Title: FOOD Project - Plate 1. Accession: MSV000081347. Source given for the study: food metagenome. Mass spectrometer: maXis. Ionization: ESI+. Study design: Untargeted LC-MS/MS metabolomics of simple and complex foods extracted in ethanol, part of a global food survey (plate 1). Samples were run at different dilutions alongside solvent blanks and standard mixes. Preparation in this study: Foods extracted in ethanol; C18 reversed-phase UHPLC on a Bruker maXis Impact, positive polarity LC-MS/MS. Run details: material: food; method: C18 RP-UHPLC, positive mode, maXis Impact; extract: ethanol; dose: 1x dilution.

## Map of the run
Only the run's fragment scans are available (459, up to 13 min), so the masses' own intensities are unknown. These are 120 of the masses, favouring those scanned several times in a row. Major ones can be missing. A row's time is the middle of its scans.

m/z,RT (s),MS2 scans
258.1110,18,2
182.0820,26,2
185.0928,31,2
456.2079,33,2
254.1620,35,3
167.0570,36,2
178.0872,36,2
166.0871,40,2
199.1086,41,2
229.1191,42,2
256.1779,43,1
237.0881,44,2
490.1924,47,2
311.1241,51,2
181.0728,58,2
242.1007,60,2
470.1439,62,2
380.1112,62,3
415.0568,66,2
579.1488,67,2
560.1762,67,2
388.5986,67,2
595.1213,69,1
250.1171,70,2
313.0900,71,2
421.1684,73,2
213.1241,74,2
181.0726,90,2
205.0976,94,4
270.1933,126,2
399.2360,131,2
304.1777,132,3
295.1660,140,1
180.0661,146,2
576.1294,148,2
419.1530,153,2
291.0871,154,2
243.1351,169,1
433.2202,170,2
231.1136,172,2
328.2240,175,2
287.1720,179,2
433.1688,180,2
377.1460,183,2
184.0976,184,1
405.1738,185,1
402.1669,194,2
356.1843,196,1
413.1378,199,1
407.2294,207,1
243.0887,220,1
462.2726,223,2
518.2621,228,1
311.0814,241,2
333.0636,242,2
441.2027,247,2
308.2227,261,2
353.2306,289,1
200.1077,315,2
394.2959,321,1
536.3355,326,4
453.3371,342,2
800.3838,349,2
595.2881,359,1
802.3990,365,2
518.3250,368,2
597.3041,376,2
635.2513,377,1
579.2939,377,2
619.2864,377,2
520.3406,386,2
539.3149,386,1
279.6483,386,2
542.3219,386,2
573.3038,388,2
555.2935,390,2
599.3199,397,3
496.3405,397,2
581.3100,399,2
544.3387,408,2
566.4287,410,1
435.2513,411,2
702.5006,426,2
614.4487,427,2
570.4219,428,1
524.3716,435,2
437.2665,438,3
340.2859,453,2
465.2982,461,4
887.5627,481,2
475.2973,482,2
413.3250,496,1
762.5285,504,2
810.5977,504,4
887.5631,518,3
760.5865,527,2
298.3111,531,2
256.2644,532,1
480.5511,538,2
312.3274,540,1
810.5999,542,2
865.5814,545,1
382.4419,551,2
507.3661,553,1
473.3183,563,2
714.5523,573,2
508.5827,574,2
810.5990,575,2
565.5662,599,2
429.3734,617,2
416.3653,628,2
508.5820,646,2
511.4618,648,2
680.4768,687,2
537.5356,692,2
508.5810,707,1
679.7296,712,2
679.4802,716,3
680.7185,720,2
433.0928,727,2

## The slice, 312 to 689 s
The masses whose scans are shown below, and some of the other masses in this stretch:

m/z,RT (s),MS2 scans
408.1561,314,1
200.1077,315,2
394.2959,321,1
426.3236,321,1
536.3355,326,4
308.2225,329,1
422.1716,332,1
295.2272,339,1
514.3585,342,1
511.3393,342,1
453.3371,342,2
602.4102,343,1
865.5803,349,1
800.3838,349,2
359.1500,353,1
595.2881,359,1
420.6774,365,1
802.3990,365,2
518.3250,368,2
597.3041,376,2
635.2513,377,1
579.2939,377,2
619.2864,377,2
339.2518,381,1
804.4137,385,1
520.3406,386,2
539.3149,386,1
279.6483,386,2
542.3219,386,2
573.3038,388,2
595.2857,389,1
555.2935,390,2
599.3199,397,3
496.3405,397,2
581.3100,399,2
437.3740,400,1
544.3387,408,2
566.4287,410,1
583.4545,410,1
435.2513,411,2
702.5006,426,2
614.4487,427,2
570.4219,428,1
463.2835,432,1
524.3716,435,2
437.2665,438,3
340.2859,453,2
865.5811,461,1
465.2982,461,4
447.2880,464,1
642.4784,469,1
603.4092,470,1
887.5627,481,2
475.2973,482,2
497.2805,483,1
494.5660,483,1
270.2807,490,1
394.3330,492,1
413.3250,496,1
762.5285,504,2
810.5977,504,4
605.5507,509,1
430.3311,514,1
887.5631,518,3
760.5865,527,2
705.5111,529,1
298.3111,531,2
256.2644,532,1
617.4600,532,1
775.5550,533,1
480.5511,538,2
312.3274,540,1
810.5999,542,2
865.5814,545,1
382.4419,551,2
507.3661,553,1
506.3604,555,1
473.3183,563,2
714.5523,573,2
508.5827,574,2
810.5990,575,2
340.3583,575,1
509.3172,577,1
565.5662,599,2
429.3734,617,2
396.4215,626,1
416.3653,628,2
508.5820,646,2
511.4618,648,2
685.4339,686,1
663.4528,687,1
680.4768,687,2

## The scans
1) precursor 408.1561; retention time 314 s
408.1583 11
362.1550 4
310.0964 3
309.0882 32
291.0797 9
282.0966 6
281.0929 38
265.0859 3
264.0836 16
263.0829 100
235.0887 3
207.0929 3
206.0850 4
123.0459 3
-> C22H22N3O5+; most likely C22H21N3O5 as [M+H]+. No structure assigned.
Annotated peaks: 263.0829 C16H11N2O2+; 281.0929 C16H13N2O3+; 309.0882 C17H13N2O4+ loss of C5H9NO; 408.1583 C22H22N3O5+ (precursor)
Chance of each structure for C22H21N3O5 [M+H]+: CC(C)C(NC(=O)c1cc2c([nH]c3ccccc32)c(-c2ccc(CO)o2)n1)C(=O)O (in silico) (0.23); none of these (0.77)

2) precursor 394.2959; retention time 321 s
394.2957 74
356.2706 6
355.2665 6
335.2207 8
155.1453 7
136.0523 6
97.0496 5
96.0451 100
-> Fragments with one fitting formula: 96.0451 C5H6NO+. Ranked ion formulas (unconfirmed): C23H40NO4+ 0.28.

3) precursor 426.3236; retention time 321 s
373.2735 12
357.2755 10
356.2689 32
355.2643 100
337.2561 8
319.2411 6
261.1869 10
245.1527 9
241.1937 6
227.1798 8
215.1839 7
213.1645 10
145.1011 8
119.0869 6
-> cholic acid, CC(CCC(=O)O)C1CCC2C3C(O)CC4CC(O)CCC4(C)C3CC(O)C12C or a close isomer (C24H40O5, [M+NH4]+). Likely class: Steroids and steroid derivatives.
Annotated peaks: 119.0869 C9H11+; 145.1011 C11H13+; 213.1645 C16H21+; 227.1798 C17H23+; 337.2561 C24H33O+; 355.2643 C24H35O2+; 373.2735 C24H37O3+ loss of 2 H2O + NH3
Chance of each structure for C24H40O5 [M+NH4]+: cholic acid, CC(CCC(=O)O)C1CCC2C3C(O)CC4CC(O)CCC4(C)C3CC(O)C12C (0.44); Muricholic acid, CC(CCC(=O)O)C1CCC2C3C(O)C(O)C4CC(O)CCC4(C)C3CCC12C (0.10); CC(CCC(=O)O)C1C(O)CC2C3C(O)CC4CCCCC4(C)C3CC(O)C21C (0.07); CC(CCC(=O)O)C1CC(O)C2C3CCC4CC(O)CCC4(C)C3C(O)CC12C (0.05); 1,3,12-Trihydroxycholan-24-oic acid, CC(CCC(=O)O)C1CCC2C3CCC4CC(O)CC(O)C4(C)C3CC(O)C12C (0.04); none of these (0.30)

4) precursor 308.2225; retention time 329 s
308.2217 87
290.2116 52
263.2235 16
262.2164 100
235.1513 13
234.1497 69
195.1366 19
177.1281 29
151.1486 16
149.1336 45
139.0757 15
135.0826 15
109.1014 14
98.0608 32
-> The ion is C18H30NO3+.
Annotated peaks: 98.0608 C5H8NO+; 109.1014 C8H13+; 139.0757 C8H11O2+; 149.1336 C11H17+; 151.1486 C11H19+; 177.1281 C12H17O+; 234.1497 C14H20NO2+ loss of C4H10O; 262.2164 C17H28NO+ loss of CH2O2; 290.2116 C18H28NO2+ loss of H2O; 308.2217 C18H30NO3+ (precursor)

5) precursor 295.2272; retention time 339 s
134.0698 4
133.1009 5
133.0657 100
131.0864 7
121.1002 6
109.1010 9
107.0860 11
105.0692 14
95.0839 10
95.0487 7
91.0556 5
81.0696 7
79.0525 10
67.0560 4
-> C18H31O3+; most likely C18H30O3 as [M+H]+. No structure assigned. This scan alone may not settle the call.
Annotated peaks: 81.0696 C6H9+; 91.0556 C7H7+; 95.0487 C6H7O+; 107.0860 C8H11+; 109.1010 C8H13+; 131.0864 C10H11+; 133.0657 C9H9O+; 133.1009 C10H13+

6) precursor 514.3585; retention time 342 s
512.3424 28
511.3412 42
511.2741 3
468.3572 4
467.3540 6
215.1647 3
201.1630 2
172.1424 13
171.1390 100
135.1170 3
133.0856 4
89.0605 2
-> Tentative composition C24H52NO10+. The call may need more than this one scan.
Annotated peaks: 171.1390 C10H19O2+; 468.3572 C23H50NO8+ loss of CH2O2
Chance of each structure for C24H48O10 [M+NH4]+: CCCCCCCC(=O)OCCOCCOCCOCCOCCOCCOCCOCCO (0.31); CCCCC(CC)C(=O)OCCOCCOCCOCCOCCOCCOCCOCCO (0.03); none of these (0.66)

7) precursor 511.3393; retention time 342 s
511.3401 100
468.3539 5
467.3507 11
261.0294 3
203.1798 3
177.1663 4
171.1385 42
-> [M+Na]+ of C30H48O5; a weak lead is Asiatic Acid, CC1CCC2(C(=O)O)CCC3(C)C(=CCC4C5(C)CC(O)C(O)C(C)(CO)C5CCC43C)C2C1C or something close to it.
Annotated peaks: 171.1385 C10H19O2+; 203.1798 C15H23+; 467.3507 C29H48NaO3+ loss of CO2; 511.3401 C30H48NaO5+ (precursor)
Chance of each structure for C30H48O5 [M+Na]+: Asiatic Acid, CC1CCC2(C(=O)O)CCC3(C)C(=CCC4C5(C)CC(O)C(O)C(C)(CO)C5CCC43C)C2C1C (0.36); euscaphic acid, CC1CCC2(C(=O)O)CCC3(C)C(=CCC4C5(C)CC(O)C(O)C(C)(C)C5CCC43C)C2C1(C)O (0.16); uncaric acid, CC1CCC2(C(=O)O)CCC3(C)C(=CCC4C5(C)CCC(O)C(C)(C)C5C(O)CC43C)C2C1(C)O (0.11); bayogenin, CC1(C)CCC2(C(=O)O)CCC3(C)C(=CCC4C5(C)CC(O)C(O)C(C)(CO)C5CCC43C)C2C1 (0.09); arjunic acid, CC1(C)CCC2(C(=O)O)CCC3(C)C(=CCC4C5(C)CC(O)C(O)C(C)(C)C5CCC43C)C2C1O (0.06); none of these (0.22)

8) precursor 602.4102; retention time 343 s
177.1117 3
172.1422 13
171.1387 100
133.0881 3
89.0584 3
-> Tentatively CCCCCCCC(=O)OCCOCCOCCOCCOCCOCCOCCOCCOCCOCCO (C28H56O12, [M+NH4]+).
Annotated peaks: 171.1387 C10H19O2+
Chance of each structure for C28H56O12 [M+NH4]+: CCCCCCCC(=O)OCCOCCOCCOCCOCCOCCOCCOCCOCCOCCO (0.58); CCCCC(CC)C(=O)OCCOCCOCCOCCOCCOCCOCCOCCOCCOCCO (0.19); none of these (0.23)

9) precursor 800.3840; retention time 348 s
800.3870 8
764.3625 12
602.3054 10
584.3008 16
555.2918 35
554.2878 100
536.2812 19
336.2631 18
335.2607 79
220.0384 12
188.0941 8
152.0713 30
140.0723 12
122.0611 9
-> Precursor loses 2 H2O to 764.3625. Fragments with one fitting formula: 140.0723 C7H10NO2+, 122.0611 C7H8NO+.

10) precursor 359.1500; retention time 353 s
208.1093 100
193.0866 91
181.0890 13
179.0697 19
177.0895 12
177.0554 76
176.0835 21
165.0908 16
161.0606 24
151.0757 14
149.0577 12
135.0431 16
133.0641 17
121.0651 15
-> C20H23O6+; most likely C20H22O6 as [M+H]+. No structure assigned.
Annotated peaks: 121.0651 C8H9O+; 151.0757 C9H11O2+; 161.0606 C10H9O2+; 165.0908 C10H13O2+; 176.0835 C11H12O2+•; 177.0554 C10H9O3+; 193.0866 C11H13O3+; 208.1093 C12H16O3+•
Chance of each structure for C20H22O6 [M+H]+: COc1cc(C2Oc3cc(C(C)=O)ccc3OC2C)cc(OC)c1OC (in silico) (0.15); none of these (0.85)

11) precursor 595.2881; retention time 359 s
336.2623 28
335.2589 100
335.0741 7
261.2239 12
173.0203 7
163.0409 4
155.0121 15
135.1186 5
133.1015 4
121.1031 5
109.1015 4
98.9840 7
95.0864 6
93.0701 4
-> Probably LPI 18:3, C27H47O12P, as [M+H]+.
Annotated peaks: 93.0701 C7H9+; 95.0864 C7H11+; 98.9840 H4O4P+; 109.1015 C8H13+; 133.1015 C10H13+; 155.0121 C3H8O5P+; 261.2239 C18H29O+; 335.0741 C9H20O11P+; 335.2589 C21H35O3+

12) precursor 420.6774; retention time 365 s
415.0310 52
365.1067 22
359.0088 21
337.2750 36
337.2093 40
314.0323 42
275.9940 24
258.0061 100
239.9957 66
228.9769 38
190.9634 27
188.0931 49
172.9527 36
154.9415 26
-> Unassigned.

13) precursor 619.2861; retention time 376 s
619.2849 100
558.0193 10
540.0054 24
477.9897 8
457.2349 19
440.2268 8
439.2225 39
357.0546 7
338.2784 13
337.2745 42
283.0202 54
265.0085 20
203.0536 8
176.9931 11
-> Probably LPI 18:2, C27H49O12P, as [M+Na]+.
Annotated peaks: 176.9931 C3H7NaO5P+; 203.0536 C6H12NaO6+; 265.0085 C6H11NaO8P+; 283.0202 C6H13NaO9P+; 439.2225 C21H37NaO6P+; 457.2349 C21H39NaO7P+; 619.2849 C27H49NaO12P+ (precursor)

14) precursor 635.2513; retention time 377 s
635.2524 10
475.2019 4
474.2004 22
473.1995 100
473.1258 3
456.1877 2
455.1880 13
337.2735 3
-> Precursor loses C6H10O5 to 473.1995, C6H12O6 to 455.1880.

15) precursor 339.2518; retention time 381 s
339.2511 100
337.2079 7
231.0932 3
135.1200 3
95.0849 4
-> Tentative composition C18H36NaO4+.

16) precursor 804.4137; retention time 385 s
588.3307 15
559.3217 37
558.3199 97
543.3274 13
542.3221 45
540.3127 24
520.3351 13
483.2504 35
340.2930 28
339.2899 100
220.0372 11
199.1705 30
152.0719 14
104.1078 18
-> Fragments with one fitting formula: 152.0719 C8H10NO2+, 104.1078 C5H14NO+.

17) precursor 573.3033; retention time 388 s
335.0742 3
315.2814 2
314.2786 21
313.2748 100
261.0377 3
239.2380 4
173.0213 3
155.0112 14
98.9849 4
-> Probably LPI 16:0, C25H49O12P, as [M+H]+.
Annotated peaks: 155.0112 C3H8O5P+; 313.2748 C19H37O3+

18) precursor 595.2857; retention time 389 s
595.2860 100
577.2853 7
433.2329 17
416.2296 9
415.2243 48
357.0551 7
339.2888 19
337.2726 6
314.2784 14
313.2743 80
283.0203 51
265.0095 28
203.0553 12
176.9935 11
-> Comes out with scan 17, and together they fit one molecule, C25H49O12P, as [M+H]+ there and [M+Na]+ here. Probably LPI 16:0, C25H49O12P, as [M+Na]+.
Annotated peaks: 176.9935 C3H7NaO5P+; 203.0553 C8H11O6+; 265.0095 C6H11NaO8P+; 283.0203 C6H13NaO9P+; 313.2743 C19H37O3+; 337.2726 C19H38NaO3+; 339.2888 C19H40NaO3+; 415.2243 C19H37NaO6P+; 433.2329 C19H39NaO7P+; 595.2860 C25H49NaO12P+ (precursor)

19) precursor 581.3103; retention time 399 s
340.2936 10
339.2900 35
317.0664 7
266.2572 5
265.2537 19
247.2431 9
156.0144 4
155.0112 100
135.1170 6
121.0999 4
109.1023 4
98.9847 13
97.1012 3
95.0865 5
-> A weak lead: LPI 18:1, C27H51O12P, [M+H-H2O]+.
Annotated peaks: 95.0865 C7H11+; 98.9847 H4O4P+; 135.1170 C10H15+; 155.0112 C3H8O5P+; 247.2431 C18H31+; 265.2537 C18H33O+; 339.2900 C21H39O3+

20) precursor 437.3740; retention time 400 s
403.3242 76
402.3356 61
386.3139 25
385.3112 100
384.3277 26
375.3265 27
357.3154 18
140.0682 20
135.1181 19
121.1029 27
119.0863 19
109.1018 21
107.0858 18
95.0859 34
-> Fragments with one fitting formula: 135.1181 C10H15+, 119.0863 C9H11+, 109.1018 C8H13+, 107.0858 C8H11+, 95.0859 C7H11+.

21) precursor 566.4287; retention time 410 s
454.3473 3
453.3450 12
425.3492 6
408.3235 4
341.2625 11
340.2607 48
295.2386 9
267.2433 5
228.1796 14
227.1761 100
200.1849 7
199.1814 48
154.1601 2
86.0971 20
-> C30H56N5O5+; most likely C30H55N5O5 as [M+H]+. No structure assigned. Likely class: Carboxylic acids and derivatives.
Annotated peaks: 86.0971 C5H12N+; 199.1814 C11H23N2O+; 227.1761 C12H23N2O2+; 267.2433 C16H31N2O+; 295.2386 C17H31N2O2+; 340.2607 C18H34N3O3+; 408.3235 C23H42N3O3+; 425.3492 C23H45N4O3+; 453.3450 C24H45N4O4+
Chance of each structure for C30H55N5O5 [M+H]+: CC(C)CC1NC(=O)C(CC(C)C)NC(=O)C(CC(C)C)NC(=O)C(CC(C)C)NC(=O)C(CC(C)C)NC1=O (0.19); Viscumamide, CCC(C)C1NC(=O)C(CC(C)C)NC(=O)C(C(C)CC)NC(=O)C(CC(C)C)NC(=O)C(CC(C)C)NC1=O (0.13); Clavatustide C, CCC(C)C1NC(=O)C(CC(C)C)NC(=O)C(CC(C)C)NC(=O)C(CC(C)C)NC(=O)C(C(C)CC)NC1=O (0.07); Cyclo-(L-Ile-Leu-Leu-Leu-Leu), CCC(C)C1NC(=O)C(CC(C)C)NC(=O)C(CC(C)C)NC(=O)C(CC(C)C)NC(=O)C(CC(C)C)NC1=O (0.07); none of these (0.54)

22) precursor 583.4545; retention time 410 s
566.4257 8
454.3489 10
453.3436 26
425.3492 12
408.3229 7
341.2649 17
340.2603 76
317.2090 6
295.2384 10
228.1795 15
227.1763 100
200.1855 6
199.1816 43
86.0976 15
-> Comes out with scan 21, and the two masses fit one molecule, C30H55N5O5, as [M+H]+ there and [M+NH4]+ here. So this ion is probably C30H59N6O5+.
Annotated peaks: 86.0976 C5H12N+; 199.1816 C11H23N2O+; 227.1763 C12H23N2O2+; 295.2384 C17H31N2O2+; 340.2603 C18H34N3O3+; 408.3229 C23H42N3O3+; 453.3436 C24H45N4O4+
Chance of each structure: Viscumamide, CCC(C)C1NC(=O)C(CC(C)C)NC(=O)C(C(C)CC)NC(=O)C(CC(C)C)NC(=O)C(CC(C)C)NC1=O as [M+NH4]+ (0.12); CC(C)CC(N)C(=O)NC(CC(C)C)C(=O)NC(CC(C)C)C(=O)NC(CC(C)C)C(=O)NC(CC(C)C)C(N)=O as [M+H]+ (in silico) (0.06); Clavatustide C, CCC(C)C1NC(=O)C(CC(C)C)NC(=O)C(CC(C)C)NC(=O)C(CC(C)C)NC(=O)C(C(C)CC)NC1=O as [M+NH4]+ (0.06); none of these (0.76)

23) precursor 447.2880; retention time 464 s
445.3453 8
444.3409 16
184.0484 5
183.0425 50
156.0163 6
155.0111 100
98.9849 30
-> A weak lead: LPA 20:1, C23H45O7P, [M+H-H2O]+. This ion alone may not settle the call.
Annotated peaks: 98.9849 H4O4P+; 155.0111 C3H8O5P+; 183.0425 C5H12O5P+

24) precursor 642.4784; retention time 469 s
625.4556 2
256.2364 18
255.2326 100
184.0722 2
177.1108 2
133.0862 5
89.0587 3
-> Likely CCCCCCCCCCCCCC(=O)OCCOCCOCCOCCOCCOCCOCCOCCOCCO or a close isomer (C32H64O11, [M+NH4]+). Likely class: Fatty Acyls.
Annotated peaks: 133.0862 C6H13O3+; 255.2326 C16H31O2+

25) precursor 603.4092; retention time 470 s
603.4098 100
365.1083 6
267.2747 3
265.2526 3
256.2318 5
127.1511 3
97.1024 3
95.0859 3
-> The ion is C30H60NaO10+. This ion alone may not settle the call.

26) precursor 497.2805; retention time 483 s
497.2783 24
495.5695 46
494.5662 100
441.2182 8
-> The ion is C28H43NaO4P+. This ion alone may not settle the call. Some main peaks are unassigned, so the spectrum may be mixed.

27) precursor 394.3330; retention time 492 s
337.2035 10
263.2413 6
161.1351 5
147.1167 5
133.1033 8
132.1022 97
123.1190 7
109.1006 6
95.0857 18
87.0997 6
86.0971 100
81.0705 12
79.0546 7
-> A weak lead: FA 18:2 amide of leucine, C24H43NO3, [M+H]+.
Annotated peaks: 79.0546 C6H7+; 81.0705 C6H9+; 86.0971 C5H12N+; 95.0857 C7H11+; 132.1022 C6H14NO2+; 147.1167 C11H15+

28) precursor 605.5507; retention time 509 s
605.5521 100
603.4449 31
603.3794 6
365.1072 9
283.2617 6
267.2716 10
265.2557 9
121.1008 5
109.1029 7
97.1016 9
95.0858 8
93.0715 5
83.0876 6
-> Tentative composition C39H73O4+.

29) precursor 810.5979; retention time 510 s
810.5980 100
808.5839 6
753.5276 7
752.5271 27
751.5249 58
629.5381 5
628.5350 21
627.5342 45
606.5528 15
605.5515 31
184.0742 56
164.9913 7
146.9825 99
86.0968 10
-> The ion is C44H86NNaO8P+. This scan alone may not settle the call.
Annotated peaks: 86.0968 C5H12N+; 146.9825 C2H5NaO4P+; 751.5249 C41H77NaO8P+ loss of C3H9N; 810.5980 C44H86NNaO8P+ (precursor)

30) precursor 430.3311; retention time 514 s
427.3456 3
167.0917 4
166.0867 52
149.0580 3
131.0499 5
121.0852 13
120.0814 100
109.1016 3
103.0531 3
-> A weak lead: FA 18:1 amide of phenylalanine, C27H43NO3, [M+H]+.
Annotated peaks: 120.0814 C8H10N+; 131.0499 C9H7O+; 166.0867 C9H12NO2+

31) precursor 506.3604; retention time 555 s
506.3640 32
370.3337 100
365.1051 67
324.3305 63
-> Tentative composition C26H53NO6P+.

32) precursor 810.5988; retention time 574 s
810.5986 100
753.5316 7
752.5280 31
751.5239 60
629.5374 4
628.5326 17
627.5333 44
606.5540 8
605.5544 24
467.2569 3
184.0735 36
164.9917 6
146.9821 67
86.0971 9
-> The ion is C44H86NNaO8P+. This scan alone may not settle the call.
Annotated peaks: 86.0971 C5H12N+; 146.9821 C2H5NaO4P+; 467.2569 C23H41NaO6P+; 628.5326 C38H71NNaO4+; 751.5239 C41H77NaO8P+ loss of C3H9N; 752.5280 C40H76NNaO8P+ loss of C4H10; 810.5986 C44H86NNaO8P+ (precursor)

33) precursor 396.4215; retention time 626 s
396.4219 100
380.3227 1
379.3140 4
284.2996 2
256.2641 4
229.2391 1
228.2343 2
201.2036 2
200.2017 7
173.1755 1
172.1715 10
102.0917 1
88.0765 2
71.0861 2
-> Tentative composition C26H54NO+. This scan alone may not settle the call.

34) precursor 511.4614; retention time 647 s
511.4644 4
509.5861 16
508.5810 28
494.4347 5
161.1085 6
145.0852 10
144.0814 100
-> Likely tryptamine-C24:0, CCCCCCCCCCCCCCCCCCCCCCCC(=O)NCCc1c[nH]c2ccccc12 or a close isomer (C34H58N2O, [M+H]+). Likely class: Indoles and derivatives.
Annotated peaks: 144.0814 C10H10N+; 161.1085 C10H13N2+; 511.4644 C34H59N2O+ (precursor)

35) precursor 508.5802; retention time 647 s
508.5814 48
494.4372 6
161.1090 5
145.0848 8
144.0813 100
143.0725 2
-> Fragments with one fitting formula: 144.0813 C10H10N+. Ranked ion formulas (unconfirmed): C35H74N+ 0.25.

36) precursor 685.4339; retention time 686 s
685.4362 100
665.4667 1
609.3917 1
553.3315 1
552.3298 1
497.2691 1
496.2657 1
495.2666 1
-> Tentative composition C42H63NaO4P+. This ion alone may not settle the call.

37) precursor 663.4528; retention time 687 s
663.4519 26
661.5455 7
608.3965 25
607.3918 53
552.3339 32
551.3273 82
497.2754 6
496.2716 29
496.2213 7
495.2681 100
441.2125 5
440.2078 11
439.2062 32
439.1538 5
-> Level 2: Tris(2,4-di-tert-butylphenyl)phosphate | C42H63O4P | [M+H]+ | CC(C)(C)c1cc(C(C)(C)C)ccc1OP(=O)(Oc1ccc(C(C)(C)C)cc1C(C)(C)C)Oc1ccc(C(C)(C)C)cc1C(C)(C)C. Class: Organic acids and derivatives > Organic phosphoric acids and derivatives.
Annotated peaks: 439.2062 C26H32O4P+; 495.2681 C30H40O4P+; 607.3918 C38H56O4P+ loss of C4H8; 663.4519 C42H64O4P+ (precursor)

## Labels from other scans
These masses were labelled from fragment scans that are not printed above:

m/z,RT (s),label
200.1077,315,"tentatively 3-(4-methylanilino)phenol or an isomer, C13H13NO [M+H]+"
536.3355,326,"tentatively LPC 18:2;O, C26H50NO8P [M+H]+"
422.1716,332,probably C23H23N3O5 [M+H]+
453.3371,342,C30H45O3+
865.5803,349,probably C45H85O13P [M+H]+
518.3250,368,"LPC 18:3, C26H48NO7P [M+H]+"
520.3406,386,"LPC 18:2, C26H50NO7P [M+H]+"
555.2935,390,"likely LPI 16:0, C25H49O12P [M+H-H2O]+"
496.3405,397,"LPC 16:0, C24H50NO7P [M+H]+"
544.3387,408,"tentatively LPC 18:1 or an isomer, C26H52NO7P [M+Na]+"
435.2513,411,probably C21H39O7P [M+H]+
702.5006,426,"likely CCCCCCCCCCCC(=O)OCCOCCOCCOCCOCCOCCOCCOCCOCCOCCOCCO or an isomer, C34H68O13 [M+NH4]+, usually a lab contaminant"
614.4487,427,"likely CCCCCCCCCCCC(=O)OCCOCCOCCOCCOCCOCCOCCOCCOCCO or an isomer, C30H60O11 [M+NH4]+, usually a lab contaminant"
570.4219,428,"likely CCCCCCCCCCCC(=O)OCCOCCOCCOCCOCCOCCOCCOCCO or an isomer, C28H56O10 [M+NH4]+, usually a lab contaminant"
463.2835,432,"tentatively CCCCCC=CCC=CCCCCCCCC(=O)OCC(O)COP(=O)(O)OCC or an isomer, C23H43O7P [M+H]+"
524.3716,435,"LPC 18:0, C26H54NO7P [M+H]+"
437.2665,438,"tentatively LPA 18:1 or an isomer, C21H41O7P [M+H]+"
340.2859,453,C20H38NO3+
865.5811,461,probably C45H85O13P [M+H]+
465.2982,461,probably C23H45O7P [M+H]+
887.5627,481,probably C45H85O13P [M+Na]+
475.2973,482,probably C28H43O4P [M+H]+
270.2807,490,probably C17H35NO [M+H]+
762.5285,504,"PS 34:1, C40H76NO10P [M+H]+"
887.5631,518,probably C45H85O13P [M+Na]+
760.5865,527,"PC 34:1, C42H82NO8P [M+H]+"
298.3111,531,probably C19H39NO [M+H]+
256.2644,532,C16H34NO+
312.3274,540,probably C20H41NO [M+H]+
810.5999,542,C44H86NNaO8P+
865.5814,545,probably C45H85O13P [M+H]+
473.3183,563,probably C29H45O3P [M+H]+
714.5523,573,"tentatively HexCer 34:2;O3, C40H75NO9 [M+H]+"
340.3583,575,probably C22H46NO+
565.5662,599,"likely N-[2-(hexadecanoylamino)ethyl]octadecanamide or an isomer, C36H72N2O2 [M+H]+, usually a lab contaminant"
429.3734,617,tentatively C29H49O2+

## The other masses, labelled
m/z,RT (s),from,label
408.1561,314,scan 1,probably C22H21N3O5 [M+H]+
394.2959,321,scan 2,unassigned
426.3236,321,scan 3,"cholic acid or an isomer, C24H40O5 [M+NH4]+"
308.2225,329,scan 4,C18H30NO3+
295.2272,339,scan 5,probably C18H30O3 [M+H]+
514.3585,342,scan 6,tentatively C24H52NO10+
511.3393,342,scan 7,"tentatively Asiatic Acid or an isomer, C30H48O5 [M+Na]+"
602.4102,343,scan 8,"tentatively CCCCCCCC(=O)OCCOCCOCCOCCOCCOCCOCCOCCOCCOCCO, C28H56O12 [M+NH4]+, usually a lab contaminant"
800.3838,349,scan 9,unassigned
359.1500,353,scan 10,probably C20H22O6 [M+H]+
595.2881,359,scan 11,"likely LPI 18:3, C27H47O12P [M+H]+"
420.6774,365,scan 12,unassigned
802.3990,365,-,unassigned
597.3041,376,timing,probably [M+H]+ of the molecule that gives 619.2864 (likely LPI 18:2)
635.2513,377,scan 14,unassigned
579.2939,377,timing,probably [M+H-H2O]+ of the molecule that gives 619.2864 (likely LPI 18:2)
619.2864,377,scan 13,"likely LPI 18:2, C27H49O12P [M+Na]+"
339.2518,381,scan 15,tentatively C18H36NaO4+
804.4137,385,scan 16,unassigned
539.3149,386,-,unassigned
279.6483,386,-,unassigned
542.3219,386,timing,probably [M+Na]+ of the molecule that gives 520.3406 (LPC 18:2)
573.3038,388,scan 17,"likely LPI 16:0, C25H49O12P [M+H]+"
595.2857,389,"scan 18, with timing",probably [M+Na]+ of the molecule that gives 573.3038 (likely LPI 16:0)
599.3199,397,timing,probably [M+H]+ of the molecule that gives 581.3100 (tentatively LPI 18:1)
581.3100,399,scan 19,"tentatively LPI 18:1, C27H51O12P [M+H-H2O]+"
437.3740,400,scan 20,unassigned
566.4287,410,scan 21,probably C30H55N5O5 [M+H]+
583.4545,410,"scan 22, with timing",probably [M+NH4]+ of the molecule that gives 566.4287 (C30H55N5O5)
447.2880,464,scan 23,"tentatively LPA 20:1, C23H45O7P [M+H-H2O]+"
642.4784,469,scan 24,"likely CCCCCCCCCCCCCC(=O)OCCOCCOCCOCCOCCOCCOCCOCCOCCO or an isomer, C32H64O11 [M+NH4]+, usually a lab contaminant"
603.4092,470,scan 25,probably C30H60NaO10+
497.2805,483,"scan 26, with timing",probably [M+Na]+ of the molecule that gives 475.2973 (C28H43O4P)
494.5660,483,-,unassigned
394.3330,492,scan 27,"tentatively FA 18:2 amide of leucine, C24H43NO3 [M+H]+"
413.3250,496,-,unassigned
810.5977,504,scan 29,probably C44H86NNaO8P+
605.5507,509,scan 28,tentatively C39H73O4+
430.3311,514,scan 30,"tentatively FA 18:1 amide of phenylalanine, C27H43NO3 [M+H]+"
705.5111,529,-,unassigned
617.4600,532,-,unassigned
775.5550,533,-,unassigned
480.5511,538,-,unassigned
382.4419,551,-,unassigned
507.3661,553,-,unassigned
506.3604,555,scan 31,tentatively C26H53NO6P+
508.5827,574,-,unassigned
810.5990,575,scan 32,probably C44H86NNaO8P+
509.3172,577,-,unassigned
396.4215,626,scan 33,tentatively C26H54NO+
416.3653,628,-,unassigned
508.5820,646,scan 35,unassigned
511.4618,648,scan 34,"likely tryptamine-C24:0 or an isomer, C34H58N2O [M+H]+"
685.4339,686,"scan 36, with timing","probably [M+Na]+ of the molecule that gives 663.4528 (putatively Tris(2,4-di-tert-butylphenyl)phosphate), usually a lab contaminant"
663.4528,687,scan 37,"putatively Tris(2,4-di-tert-butylphenyl)phosphate, C42H63O4P [M+H]+, usually a lab contaminant"
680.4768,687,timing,"probably [M+NH4]+ of the molecule that gives 663.4528 (putatively Tris(2,4-di-tert-butylphenyl)phosphate), usually a lab contaminant"

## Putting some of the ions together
- At 377 s, 3 masses probably come from one molecule, likely LPI 18:2 (C27H49O12P): 619.2864 [M+Na]+, 597.3041 [M+H]+ and 579.2939 [M+H-H2O]+.
- At 386 s, 2 masses probably come from one molecule, LPC 18:2 (C26H50NO7P): 520.3406 [M+H]+ and 542.3219 [M+Na]+.
- At 388 s, 2 masses probably come from one molecule, likely LPI 16:0 (C25H49O12P): 573.3038 [M+H]+ and 595.2857 [M+Na]+.
- At 399 s, 2 masses probably come from one molecule, tentatively LPI 18:1 (C27H51O12P): 581.3100 [M+H-H2O]+ and 599.3199 [M+H]+.
- At 410 s, 2 masses probably come from one molecule, C30H55N5O5: 566.4287 [M+H]+ and 583.4545 [M+NH4]+.
- At 482 s, 2 masses probably come from one molecule, C28H43O4P: 475.2973 [M+H]+ and 497.2805 [M+Na]+.
- At 687 s, 3 masses probably come from one molecule, putatively Tris(2,4-di-tert-butylphenyl)phosphate (C42H63O4P), usually a lab contaminant: 663.4528 [M+H]+, 685.4339 [M+Na]+ and 680.4768 [M+NH4]+.